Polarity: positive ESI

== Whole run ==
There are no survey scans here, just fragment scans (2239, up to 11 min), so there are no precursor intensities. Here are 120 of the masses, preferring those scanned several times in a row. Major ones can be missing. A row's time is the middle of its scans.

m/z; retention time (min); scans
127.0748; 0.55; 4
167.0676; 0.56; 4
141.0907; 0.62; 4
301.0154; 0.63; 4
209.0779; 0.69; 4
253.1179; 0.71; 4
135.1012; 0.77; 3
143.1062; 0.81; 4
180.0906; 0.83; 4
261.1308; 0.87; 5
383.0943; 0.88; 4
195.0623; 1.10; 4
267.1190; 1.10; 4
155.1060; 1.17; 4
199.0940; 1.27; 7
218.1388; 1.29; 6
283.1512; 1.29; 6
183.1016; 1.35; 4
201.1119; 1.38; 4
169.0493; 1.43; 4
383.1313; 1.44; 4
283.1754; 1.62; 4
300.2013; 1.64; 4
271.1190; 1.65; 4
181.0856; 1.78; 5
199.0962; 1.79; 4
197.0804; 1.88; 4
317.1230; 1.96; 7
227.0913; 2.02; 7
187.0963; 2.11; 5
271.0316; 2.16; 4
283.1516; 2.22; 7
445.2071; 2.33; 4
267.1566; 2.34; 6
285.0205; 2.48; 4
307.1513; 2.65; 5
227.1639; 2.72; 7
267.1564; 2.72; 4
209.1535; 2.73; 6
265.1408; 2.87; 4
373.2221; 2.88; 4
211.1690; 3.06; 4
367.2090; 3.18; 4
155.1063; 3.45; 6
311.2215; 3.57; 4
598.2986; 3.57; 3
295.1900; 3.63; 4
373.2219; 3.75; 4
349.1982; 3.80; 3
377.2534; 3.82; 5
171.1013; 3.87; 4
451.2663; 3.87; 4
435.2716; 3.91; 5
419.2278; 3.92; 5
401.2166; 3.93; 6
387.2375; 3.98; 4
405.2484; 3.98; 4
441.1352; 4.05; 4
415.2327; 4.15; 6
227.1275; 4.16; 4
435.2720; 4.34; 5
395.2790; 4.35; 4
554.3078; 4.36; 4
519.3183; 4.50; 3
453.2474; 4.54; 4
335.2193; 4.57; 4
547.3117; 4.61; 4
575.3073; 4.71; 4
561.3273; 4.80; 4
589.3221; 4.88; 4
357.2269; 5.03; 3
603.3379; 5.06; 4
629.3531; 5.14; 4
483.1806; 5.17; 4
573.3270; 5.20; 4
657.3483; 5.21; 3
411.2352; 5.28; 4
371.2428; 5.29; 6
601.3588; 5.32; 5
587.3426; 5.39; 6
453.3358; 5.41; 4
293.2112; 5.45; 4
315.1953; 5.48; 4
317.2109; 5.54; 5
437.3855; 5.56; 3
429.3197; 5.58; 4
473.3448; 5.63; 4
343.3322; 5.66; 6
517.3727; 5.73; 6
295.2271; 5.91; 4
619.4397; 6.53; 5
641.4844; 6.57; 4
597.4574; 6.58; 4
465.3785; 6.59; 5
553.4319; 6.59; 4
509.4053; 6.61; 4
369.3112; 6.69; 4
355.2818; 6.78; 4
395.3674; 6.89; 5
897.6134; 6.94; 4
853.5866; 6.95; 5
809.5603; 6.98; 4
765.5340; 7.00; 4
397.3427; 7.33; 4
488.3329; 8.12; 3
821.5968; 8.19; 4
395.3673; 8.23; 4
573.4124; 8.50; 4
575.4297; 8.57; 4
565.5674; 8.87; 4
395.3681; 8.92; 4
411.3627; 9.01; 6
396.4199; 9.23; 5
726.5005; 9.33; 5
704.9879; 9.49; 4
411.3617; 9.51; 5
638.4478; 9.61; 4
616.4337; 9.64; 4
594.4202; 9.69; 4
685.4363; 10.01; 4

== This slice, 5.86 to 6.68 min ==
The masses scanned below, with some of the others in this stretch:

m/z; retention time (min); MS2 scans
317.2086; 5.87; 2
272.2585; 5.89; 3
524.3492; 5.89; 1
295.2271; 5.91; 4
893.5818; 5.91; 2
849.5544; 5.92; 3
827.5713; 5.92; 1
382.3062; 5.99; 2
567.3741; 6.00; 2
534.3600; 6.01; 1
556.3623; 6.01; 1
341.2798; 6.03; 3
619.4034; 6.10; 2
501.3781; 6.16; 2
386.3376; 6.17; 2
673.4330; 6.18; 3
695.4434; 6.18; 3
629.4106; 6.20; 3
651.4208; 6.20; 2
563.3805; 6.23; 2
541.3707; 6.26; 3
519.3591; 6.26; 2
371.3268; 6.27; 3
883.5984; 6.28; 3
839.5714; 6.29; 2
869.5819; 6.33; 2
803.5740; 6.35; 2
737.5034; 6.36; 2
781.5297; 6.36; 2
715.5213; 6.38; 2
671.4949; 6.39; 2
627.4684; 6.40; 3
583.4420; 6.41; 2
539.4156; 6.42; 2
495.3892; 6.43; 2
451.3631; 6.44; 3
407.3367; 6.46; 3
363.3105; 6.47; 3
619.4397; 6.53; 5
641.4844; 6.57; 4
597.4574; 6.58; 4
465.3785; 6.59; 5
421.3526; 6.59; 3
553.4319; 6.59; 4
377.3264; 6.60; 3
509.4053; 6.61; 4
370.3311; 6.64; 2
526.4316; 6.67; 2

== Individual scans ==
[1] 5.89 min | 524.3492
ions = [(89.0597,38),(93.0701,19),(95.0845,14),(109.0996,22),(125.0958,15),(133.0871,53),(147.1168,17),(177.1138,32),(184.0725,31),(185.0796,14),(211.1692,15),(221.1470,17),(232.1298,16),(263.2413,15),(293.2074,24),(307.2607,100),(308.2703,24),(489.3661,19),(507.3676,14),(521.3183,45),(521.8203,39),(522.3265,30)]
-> Small ions: 147.1168 C11H15+, 125.0958 C8H13O+, 93.0701 C7H9+, 89.0597 C4H9O2+.

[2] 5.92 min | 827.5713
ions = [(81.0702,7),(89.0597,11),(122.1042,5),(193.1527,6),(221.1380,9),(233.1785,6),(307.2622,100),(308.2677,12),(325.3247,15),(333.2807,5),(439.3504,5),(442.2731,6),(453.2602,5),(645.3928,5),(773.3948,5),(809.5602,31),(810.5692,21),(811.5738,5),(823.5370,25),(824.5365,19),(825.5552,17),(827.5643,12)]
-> Losses from the precursor: H2O to 809.5602. Small ions: 89.0597 C4H9O2+.

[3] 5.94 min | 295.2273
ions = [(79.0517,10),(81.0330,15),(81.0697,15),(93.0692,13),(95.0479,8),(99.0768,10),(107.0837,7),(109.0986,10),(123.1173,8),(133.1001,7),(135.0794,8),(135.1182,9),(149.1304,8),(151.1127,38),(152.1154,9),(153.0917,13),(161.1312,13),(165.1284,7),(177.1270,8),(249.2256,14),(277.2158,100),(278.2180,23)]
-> The ion is C18H31O3+.
Fragment ions: m/z 277.2158 C18H29O2+ (loss of H2O); m/z 177.1270 C12H17O+ (loss of C6H14O2); m/z 161.1312 C12H17+ (loss of C6H14O3); m/z 135.0794 C9H11O+ (loss of C9H20O2); m/z 133.1001 C10H13+ (loss of C8H18O3); m/z 123.1173 C9H15+ (loss of C9H16O3); m/z 95.0479 C6H7O+; m/z 93.0692 C7H9+; m/z 81.0697 C6H9+; m/z 81.0330 C5H5O+

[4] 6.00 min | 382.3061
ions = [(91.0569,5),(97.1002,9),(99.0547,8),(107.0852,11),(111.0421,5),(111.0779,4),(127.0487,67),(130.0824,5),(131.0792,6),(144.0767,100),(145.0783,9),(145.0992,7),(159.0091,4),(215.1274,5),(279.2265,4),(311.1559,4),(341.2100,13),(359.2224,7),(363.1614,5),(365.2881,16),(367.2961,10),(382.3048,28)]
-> The ion is C21H40N3O3+.
Fragment ions: m/z 382.3048 C21H40N3O3+ precursor; m/z 144.0767 C5H10N3O2+; m/z 107.0852 C8H11+; m/z 99.0547 C4H7N2O+; m/z 97.1002 C7H13+

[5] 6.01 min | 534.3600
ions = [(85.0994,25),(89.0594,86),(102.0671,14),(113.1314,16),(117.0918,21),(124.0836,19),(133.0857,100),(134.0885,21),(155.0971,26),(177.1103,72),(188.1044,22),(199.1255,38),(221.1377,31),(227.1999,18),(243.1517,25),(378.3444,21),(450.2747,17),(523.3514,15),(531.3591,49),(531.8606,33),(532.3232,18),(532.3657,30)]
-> Small ions: 133.0857 C6H13O3+, 89.0594 C4H9O2+.

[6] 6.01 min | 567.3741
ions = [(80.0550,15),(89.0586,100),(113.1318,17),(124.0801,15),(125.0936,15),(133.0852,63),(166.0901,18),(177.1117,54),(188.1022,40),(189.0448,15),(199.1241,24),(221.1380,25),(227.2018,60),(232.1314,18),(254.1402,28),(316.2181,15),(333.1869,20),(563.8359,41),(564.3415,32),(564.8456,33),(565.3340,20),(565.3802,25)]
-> Tentative composition C28H55O11+.

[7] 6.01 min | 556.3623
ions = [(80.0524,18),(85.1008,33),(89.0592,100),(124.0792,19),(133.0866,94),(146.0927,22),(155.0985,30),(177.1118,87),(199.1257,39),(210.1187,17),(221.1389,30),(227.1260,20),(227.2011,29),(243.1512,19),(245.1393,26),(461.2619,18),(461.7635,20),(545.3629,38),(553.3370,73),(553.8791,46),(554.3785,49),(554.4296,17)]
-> Small ions: 89.0592 C4H9O2+, 85.1008 C6H13+.

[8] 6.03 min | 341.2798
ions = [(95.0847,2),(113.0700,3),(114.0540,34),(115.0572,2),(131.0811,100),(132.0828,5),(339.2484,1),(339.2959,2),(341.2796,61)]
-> Likely formula C19H36N2O3 ([M+H]+, ion C19H37N2O3+).
Structure candidates for C19H36N2O3 [M+H]+, most likely first: CCCCCCCCCCCCCC(=O)NCCN1CCOC1=O (in silico): 0.16; something else: 0.84
Fragment ions: m/z 341.2796 C19H37N2O3+ precursor; m/z 131.0811 C5H11N2O2+; m/z 114.0540 C5H8NO2+

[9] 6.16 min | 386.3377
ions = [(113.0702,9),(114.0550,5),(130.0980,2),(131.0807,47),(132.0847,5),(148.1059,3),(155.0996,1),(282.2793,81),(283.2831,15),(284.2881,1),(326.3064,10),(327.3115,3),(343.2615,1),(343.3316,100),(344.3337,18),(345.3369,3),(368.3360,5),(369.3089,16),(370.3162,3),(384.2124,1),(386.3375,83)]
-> Likely formula C21H43N3O3 ([M+H]+, ion C21H44N3O3+).
Structure candidates for C21H43N3O3 [M+H]+, most likely first: CCCCCCCCCCCCCCCC(=O)NCCN(CCO)C(N)=O (in silico): 0.21; something else: 0.79
Fragment ions: m/z 386.3375 C21H44N3O3+ precursor; m/z 343.3316 C20H43N2O2+ (loss of HNCO); m/z 282.2793 C18H36NO+ (loss of C3H8N2O2); m/z 131.0807 C5H11N2O2+; m/z 114.0550 C5H8NO2+; m/z 113.0702 C5H9N2O+

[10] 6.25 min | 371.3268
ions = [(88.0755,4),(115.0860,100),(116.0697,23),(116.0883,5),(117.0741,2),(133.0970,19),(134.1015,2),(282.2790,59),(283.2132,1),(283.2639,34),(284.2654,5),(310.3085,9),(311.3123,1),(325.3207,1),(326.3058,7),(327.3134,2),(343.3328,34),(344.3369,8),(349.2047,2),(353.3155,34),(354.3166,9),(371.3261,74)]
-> The ion is C21H43N2O3+.
Fragment ions: m/z 371.3261 C21H43N2O3+ precursor; m/z 353.3155 C21H41N2O2+ (loss of H2O); m/z 310.3085 C20H40NO+ (loss of CH3NO2); m/z 282.2790 C18H36NO+ (loss of C3H7NO2); m/z 133.0970 C5H13N2O2+; m/z 116.0697 C5H10NO2+; m/z 115.0860 C5H11N2O+

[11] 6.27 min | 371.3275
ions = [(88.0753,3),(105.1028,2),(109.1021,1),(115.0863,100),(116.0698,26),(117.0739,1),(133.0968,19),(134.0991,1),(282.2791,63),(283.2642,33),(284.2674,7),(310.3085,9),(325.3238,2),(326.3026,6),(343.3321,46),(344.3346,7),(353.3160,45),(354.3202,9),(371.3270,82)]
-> The ion is C21H43N2O3+.
Fragment ions: m/z 371.3270 C21H43N2O3+ precursor; m/z 353.3160 C21H41N2O2+ (loss of H2O); m/z 310.3085 C20H40NO+ (loss of CH3NO2); m/z 282.2791 C18H36NO+ (loss of C3H7NO2); m/z 133.0968 C5H13N2O2+; m/z 116.0698 C5H10NO2+; m/z 115.0863 C5H11N2O+

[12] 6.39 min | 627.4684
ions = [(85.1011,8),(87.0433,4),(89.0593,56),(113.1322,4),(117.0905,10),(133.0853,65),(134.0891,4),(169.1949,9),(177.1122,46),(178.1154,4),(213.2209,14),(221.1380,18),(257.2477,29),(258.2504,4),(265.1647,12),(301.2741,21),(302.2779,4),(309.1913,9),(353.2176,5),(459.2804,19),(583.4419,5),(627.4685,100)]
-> Likely formula C32H66O11 ([M+H]+, ion C32H67O11+). Class: Organooxygen compounds.
Structure candidates for C32H66O11 [M+H]+, most likely first: CCCCCCCCCCCCOCCOCCOCCOCCOCCOCCOCCOCCOCCOCCO: 0.46; something else: 0.54
Fragment ions: m/z 627.4685 C32H67O11+ precursor; m/z 265.1647 C12H25O6+; m/z 257.2477 C16H33O2+; m/z 221.1380 C10H21O5+; m/z 213.2209 C14H29O+; m/z 177.1122 C8H17O4+; m/z 169.1949 C12H25+; m/z 133.0853 C6H13O3+; m/z 117.0905 C6H13O2+; m/z 113.1322 C8H17+; m/z 89.0593 C4H9O2+; m/z 87.0433 C4H7O2+; m/z 85.1011 C6H13+

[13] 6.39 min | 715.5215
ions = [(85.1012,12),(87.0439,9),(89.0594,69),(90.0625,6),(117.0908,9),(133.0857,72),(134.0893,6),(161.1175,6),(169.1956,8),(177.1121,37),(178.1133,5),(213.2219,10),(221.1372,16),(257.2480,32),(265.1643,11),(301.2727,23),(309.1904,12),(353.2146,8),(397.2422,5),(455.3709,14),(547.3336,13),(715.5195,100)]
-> Likely formula C36H74O13 ([M+H]+, ion C36H75O13+).
Fragment ions: m/z 715.5195 C36H75O13+ precursor; m/z 397.2422 C18H37O9+; m/z 309.1904 C14H29O7+; m/z 301.2727 C18H37O3+; m/z 265.1643 C12H25O6+; m/z 221.1372 C10H21O5+; m/z 177.1121 C8H17O4+; m/z 161.1175 C8H17O3+; m/z 133.0857 C6H13O3+; m/z 117.0908 C6H13O2+; m/z 89.0594 C4H9O2+; m/z 87.0439 C4H7O2+; m/z 85.1012 C6H13+

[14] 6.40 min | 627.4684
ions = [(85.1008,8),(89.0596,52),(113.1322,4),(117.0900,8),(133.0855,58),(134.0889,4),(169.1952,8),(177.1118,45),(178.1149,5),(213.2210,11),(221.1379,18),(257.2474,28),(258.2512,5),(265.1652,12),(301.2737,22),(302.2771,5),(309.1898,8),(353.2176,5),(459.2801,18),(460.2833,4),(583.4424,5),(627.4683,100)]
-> Likely formula C32H66O11 ([M+H]+, ion C32H67O11+).
Structure candidates for C32H66O11 [M+H]+, most likely first: CCCCCCCCCCCCOCCOCCOCCOCCOCCOCCOCCOCCOCCOCCO: 0.46; something else: 0.54
Fragment ions: m/z 627.4683 C32H67O11+ precursor; m/z 459.2801 C20H43O11+ (loss of C12H24); m/z 309.1898 C14H29O7+; m/z 301.2737 C18H37O3+; m/z 257.2474 C16H33O2+; m/z 221.1379 C10H21O5+; m/z 213.2210 C14H29O+; m/z 177.1118 C8H17O4+; m/z 169.1952 C12H25+; m/z 133.0855 C6H13O3+; m/z 117.0900 C6H13O2+; m/z 113.1322 C8H17+; m/z 89.0596 C4H9O2+; m/z 85.1008 C6H13+

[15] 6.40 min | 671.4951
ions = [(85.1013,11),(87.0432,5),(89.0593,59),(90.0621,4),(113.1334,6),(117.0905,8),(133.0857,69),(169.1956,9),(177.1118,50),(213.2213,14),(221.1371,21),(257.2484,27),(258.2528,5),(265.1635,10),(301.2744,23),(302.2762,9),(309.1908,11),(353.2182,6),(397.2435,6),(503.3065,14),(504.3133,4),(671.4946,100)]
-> Likely formula C34H70O12 ([M+H]+, ion C34H71O12+).
Structure candidates for C34H70O12 [M+H]+, most likely first: CCCCCCCCCCCCOCCOCCOCCOCCOCCOCCOCCOCCOCCOCCOCCO: 0.45; something else: 0.55
Fragment ions: m/z 671.4946 C34H71O12+ precursor; m/z 309.1908 C14H29O7+; m/z 265.1635 C12H25O6+; m/z 221.1371 C10H21O5+; m/z 213.2213 C14H29O+; m/z 177.1118 C8H17O4+; m/z 133.0857 C6H13O3+; m/z 117.0905 C6H13O2+; m/z 89.0593 C4H9O2+; m/z 87.0432 C4H7O2+; m/z 85.1013 C6H13+

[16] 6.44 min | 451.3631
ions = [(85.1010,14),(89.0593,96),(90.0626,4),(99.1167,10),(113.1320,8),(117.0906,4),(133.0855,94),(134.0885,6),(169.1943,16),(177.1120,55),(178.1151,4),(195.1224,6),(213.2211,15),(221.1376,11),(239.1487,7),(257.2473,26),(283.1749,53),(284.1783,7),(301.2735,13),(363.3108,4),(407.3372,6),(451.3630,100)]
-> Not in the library, but it fragments like Laureth-5 (CCCCCCCCCCCCOCCOCCOCCOCCOCCO) offset by +44.0262 = +C2H4O. That gives C24H50O7 ([M+H]+). The formula is firmer than the structure.
Fragment ions: m/z 451.3630 C24H51O7+ precursor; m/z 283.1749 C12H27O7+ (loss of C12H24); m/z 239.1487 C10H23O6+; m/z 213.2211 C14H29O+; m/z 195.1224 C8H19O5+; m/z 169.1943 C12H25+; m/z 117.0906 C6H13O2+; m/z 113.1320 C8H17+; m/z 99.1167 C7H15+; m/z 85.1010 C6H13+

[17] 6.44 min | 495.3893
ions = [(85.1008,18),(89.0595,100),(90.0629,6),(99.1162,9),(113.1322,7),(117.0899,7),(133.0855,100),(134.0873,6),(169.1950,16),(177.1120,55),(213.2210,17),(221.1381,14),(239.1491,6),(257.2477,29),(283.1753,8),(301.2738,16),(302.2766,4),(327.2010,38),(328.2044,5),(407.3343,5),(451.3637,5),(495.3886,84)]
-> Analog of Laureth-5 (CCCCCCCCCCCCOCCOCCOCCOCCOCCO); mass difference +88.0524, +C4H8O2. So [M+H]+ of C26H54O8. Treat the relationship as a lead only.
Fragment ions: m/z 495.3886 C26H55O8+ precursor; m/z 407.3343 C22H47O6+ (loss of C4H8O2); m/z 327.2010 C14H31O8+ (loss of C12H24); m/z 257.2477 C16H33O2+; m/z 239.1491 C10H23O6+; m/z 221.1381 C10H21O5+; m/z 177.1120 C8H17O4+; m/z 169.1950 C12H25+; m/z 133.0855 C6H13O3+; m/z 117.0899 C6H13O2+; m/z 113.1322 C8H17+; m/z 99.1162 C7H15+; m/z 89.0595 C4H9O2+; m/z 85.1008 C6H13+

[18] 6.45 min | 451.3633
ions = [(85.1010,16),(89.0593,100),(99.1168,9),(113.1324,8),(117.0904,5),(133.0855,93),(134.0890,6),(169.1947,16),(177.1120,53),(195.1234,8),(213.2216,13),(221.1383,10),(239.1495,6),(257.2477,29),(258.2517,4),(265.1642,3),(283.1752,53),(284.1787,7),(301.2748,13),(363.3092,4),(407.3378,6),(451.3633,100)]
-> Likely formula C24H50O7 ([M+H]+, ion C24H51O7+).
Structure candidates for C24H50O7 [M+H]+, most likely first: Hexaethylene glycol monododecyl ether, CCCCCCCCCCCCOCCOCCOCCOCCOCCOCCO: 0.46; something else: 0.54
Fragment ions: m/z 451.3633 C24H51O7+ precursor; m/z 283.1752 C12H27O7+ (loss of C12H24); m/z 257.2477 C16H33O2+ (loss of C8H18O5); m/z 213.2216 C14H29O+; m/z 169.1947 C12H25+; m/z 117.0904 C6H13O2+; m/z 113.1324 C8H17+; m/z 99.1168 C7H15+; m/z 85.1010 C6H13+

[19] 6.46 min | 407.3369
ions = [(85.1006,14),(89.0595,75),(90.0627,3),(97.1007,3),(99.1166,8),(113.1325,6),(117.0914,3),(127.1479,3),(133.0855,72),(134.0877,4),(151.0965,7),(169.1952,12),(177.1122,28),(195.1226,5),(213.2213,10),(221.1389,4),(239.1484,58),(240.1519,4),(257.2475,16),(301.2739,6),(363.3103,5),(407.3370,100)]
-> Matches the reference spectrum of Laureth-5. Formula C22H46O6, ion [M+H]+, structure CCCCCCCCCCCCOCCOCCOCCOCCOCCO. Chain isomers are possible.
Fragment ions: m/z 407.3370 C22H47O6+ precursor; m/z 239.1484 C10H23O6+ (loss of C12H24); m/z 195.1226 C8H19O5+; m/z 169.1952 C12H25+; m/z 151.0965 C6H15O4+; m/z 127.1479 C9H19+; m/z 117.0914 C6H13O2+; m/z 113.1325 C8H17+; m/z 99.1166 C7H15+; m/z 97.1007 C7H13+; m/z 85.1006 C6H13+

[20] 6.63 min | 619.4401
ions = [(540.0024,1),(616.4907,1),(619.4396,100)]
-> Tentative composition C31H64NaO10+. This ion alone may not settle the call.

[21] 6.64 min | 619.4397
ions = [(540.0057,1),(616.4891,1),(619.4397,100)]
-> The ion is C31H64NaO10+. This ion alone may not settle the call.

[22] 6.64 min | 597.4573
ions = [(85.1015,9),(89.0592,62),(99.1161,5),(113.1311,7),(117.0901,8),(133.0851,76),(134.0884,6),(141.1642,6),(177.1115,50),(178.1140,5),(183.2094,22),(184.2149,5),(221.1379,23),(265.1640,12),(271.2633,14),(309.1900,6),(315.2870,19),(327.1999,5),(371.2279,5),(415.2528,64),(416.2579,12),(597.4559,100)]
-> Likely formula C31H64O10 ([M+H]+, ion C31H65O10+).
Structure candidates for C31H64O10 [M+H]+, most likely first: CCCCCCCCCCCCCOCCOCCOCCOCCOCCOCCOCCOCCOCCO: 0.35; CCCCCCCCCCC(C)COCCOCCOCCOCCOCCOCCOCCOCCOCCO: 0.04; CC(C)CCCCCCCCCCOCCOCCOCCOCCOCCOCCOCCOCCOCCO: 0.04; CCCCCCCC(CCCCC)OCCOCCOCCOCCOCCOCCOCCOCCOCCO: 0.03; something else: 0.54
Fragment ions: m/z 597.4559 C31H65O10+ precursor; m/z 415.2528 C18H39O10+ (loss of C13H26); m/z 327.1999 C14H31O8+; m/z 309.1900 C14H29O7+; m/z 271.2633 C17H35O2+; m/z 265.1640 C12H25O6+; m/z 221.1379 C10H21O5+; m/z 183.2094 C13H27+; m/z 177.1115 C8H17O4+; m/z 141.1642 C10H21+; m/z 133.0851 C6H13O3+; m/z 117.0901 C6H13O2+; m/z 99.1161 C7H15+; m/z 89.0592 C4H9O2+; m/z 85.1015 C6H13+

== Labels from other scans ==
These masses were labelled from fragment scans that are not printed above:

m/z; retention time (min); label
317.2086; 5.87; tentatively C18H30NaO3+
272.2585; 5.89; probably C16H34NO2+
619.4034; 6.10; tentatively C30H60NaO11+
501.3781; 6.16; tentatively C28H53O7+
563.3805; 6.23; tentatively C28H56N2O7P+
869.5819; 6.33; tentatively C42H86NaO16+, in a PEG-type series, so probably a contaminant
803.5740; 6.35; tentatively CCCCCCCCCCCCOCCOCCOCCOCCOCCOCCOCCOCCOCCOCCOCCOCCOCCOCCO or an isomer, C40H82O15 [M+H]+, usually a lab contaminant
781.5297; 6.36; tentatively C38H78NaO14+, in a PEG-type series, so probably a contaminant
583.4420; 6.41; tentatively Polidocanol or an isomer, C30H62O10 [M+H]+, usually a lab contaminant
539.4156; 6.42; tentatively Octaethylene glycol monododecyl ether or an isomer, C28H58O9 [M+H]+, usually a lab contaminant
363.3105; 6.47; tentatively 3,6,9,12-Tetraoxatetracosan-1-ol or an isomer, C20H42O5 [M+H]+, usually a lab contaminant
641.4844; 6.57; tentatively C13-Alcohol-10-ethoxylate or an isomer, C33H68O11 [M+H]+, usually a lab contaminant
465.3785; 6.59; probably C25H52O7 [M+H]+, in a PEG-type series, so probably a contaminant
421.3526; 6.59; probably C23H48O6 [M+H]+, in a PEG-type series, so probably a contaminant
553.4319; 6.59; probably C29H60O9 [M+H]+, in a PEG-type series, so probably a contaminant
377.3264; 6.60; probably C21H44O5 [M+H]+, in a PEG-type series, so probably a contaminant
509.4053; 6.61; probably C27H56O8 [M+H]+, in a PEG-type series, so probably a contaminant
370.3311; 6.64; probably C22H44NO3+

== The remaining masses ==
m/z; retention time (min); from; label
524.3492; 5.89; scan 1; unlabelled
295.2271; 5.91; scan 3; C18H31O3+
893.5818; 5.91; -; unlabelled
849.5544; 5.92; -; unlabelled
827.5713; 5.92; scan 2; unlabelled
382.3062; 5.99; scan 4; C21H40N3O3+
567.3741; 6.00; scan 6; tentatively C28H55O11+
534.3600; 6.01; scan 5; unlabelled
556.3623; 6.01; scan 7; unlabelled
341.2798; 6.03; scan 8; probably C19H36N2O3 [M+H]+
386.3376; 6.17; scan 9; probably C21H43N3O3 [M+H]+
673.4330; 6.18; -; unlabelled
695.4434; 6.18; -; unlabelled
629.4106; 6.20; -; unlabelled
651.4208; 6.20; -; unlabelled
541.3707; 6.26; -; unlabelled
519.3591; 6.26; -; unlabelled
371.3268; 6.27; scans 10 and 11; C21H43N2O3+
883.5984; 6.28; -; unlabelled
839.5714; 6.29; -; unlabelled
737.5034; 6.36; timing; probably [M+Na]+ of the molecule that gives 715.5213 (C36H74O13), in a PEG-type series, so probably a contaminant
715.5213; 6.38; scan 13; probably C36H74O13 [M+H]+, in a PEG-type series, so probably a contaminant
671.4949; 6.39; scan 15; probably C34H70O12 [M+H]+, in a PEG-type series, so probably a contaminant
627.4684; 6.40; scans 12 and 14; probably C32H66O11 [M+H]+, in a PEG-type series, so probably a contaminant
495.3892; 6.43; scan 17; probably C26H54O8 [M+H]+, in a PEG-type series, so probably a contaminant
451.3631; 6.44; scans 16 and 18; probably C24H50O7 [M+H]+, in a PEG-type series, so probably a contaminant
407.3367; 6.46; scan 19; putatively Laureth-5 or an isomer, C22H46O6 [M+H]+, usually a lab contaminant
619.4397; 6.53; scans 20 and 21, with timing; probably [M+Na]+ of the molecule that gives 597.4574 (C31H64O10), in a PEG-type series, so probably a contaminant
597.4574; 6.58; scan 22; probably C31H64O10 [M+H]+, in a PEG-type series, so probably a contaminant
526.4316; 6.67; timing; probably [M+NH4]+ of the molecule that gives 509.4053 (C27H56O8), in a PEG-type series, so probably a contaminant

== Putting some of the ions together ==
- At 6.38 min, 2 masses probably come from one molecule, C36H74O13, in a PEG-type series, so probably a contaminant: 715.5213 [M+H]+ and 737.5034 [M+Na]+.
- At 6.58 min, 2 masses probably come from one molecule, C31H64O10, in a PEG-type series, so probably a contaminant: 597.4574 [M+H]+ and 619.4397 [M+Na]+.
- At 6.61 min, 2 masses probably come from one molecule, C27H56O8, in a PEG-type series, so probably a contaminant: 509.4053 [M+H]+ and 526.4316 [M+NH4]+.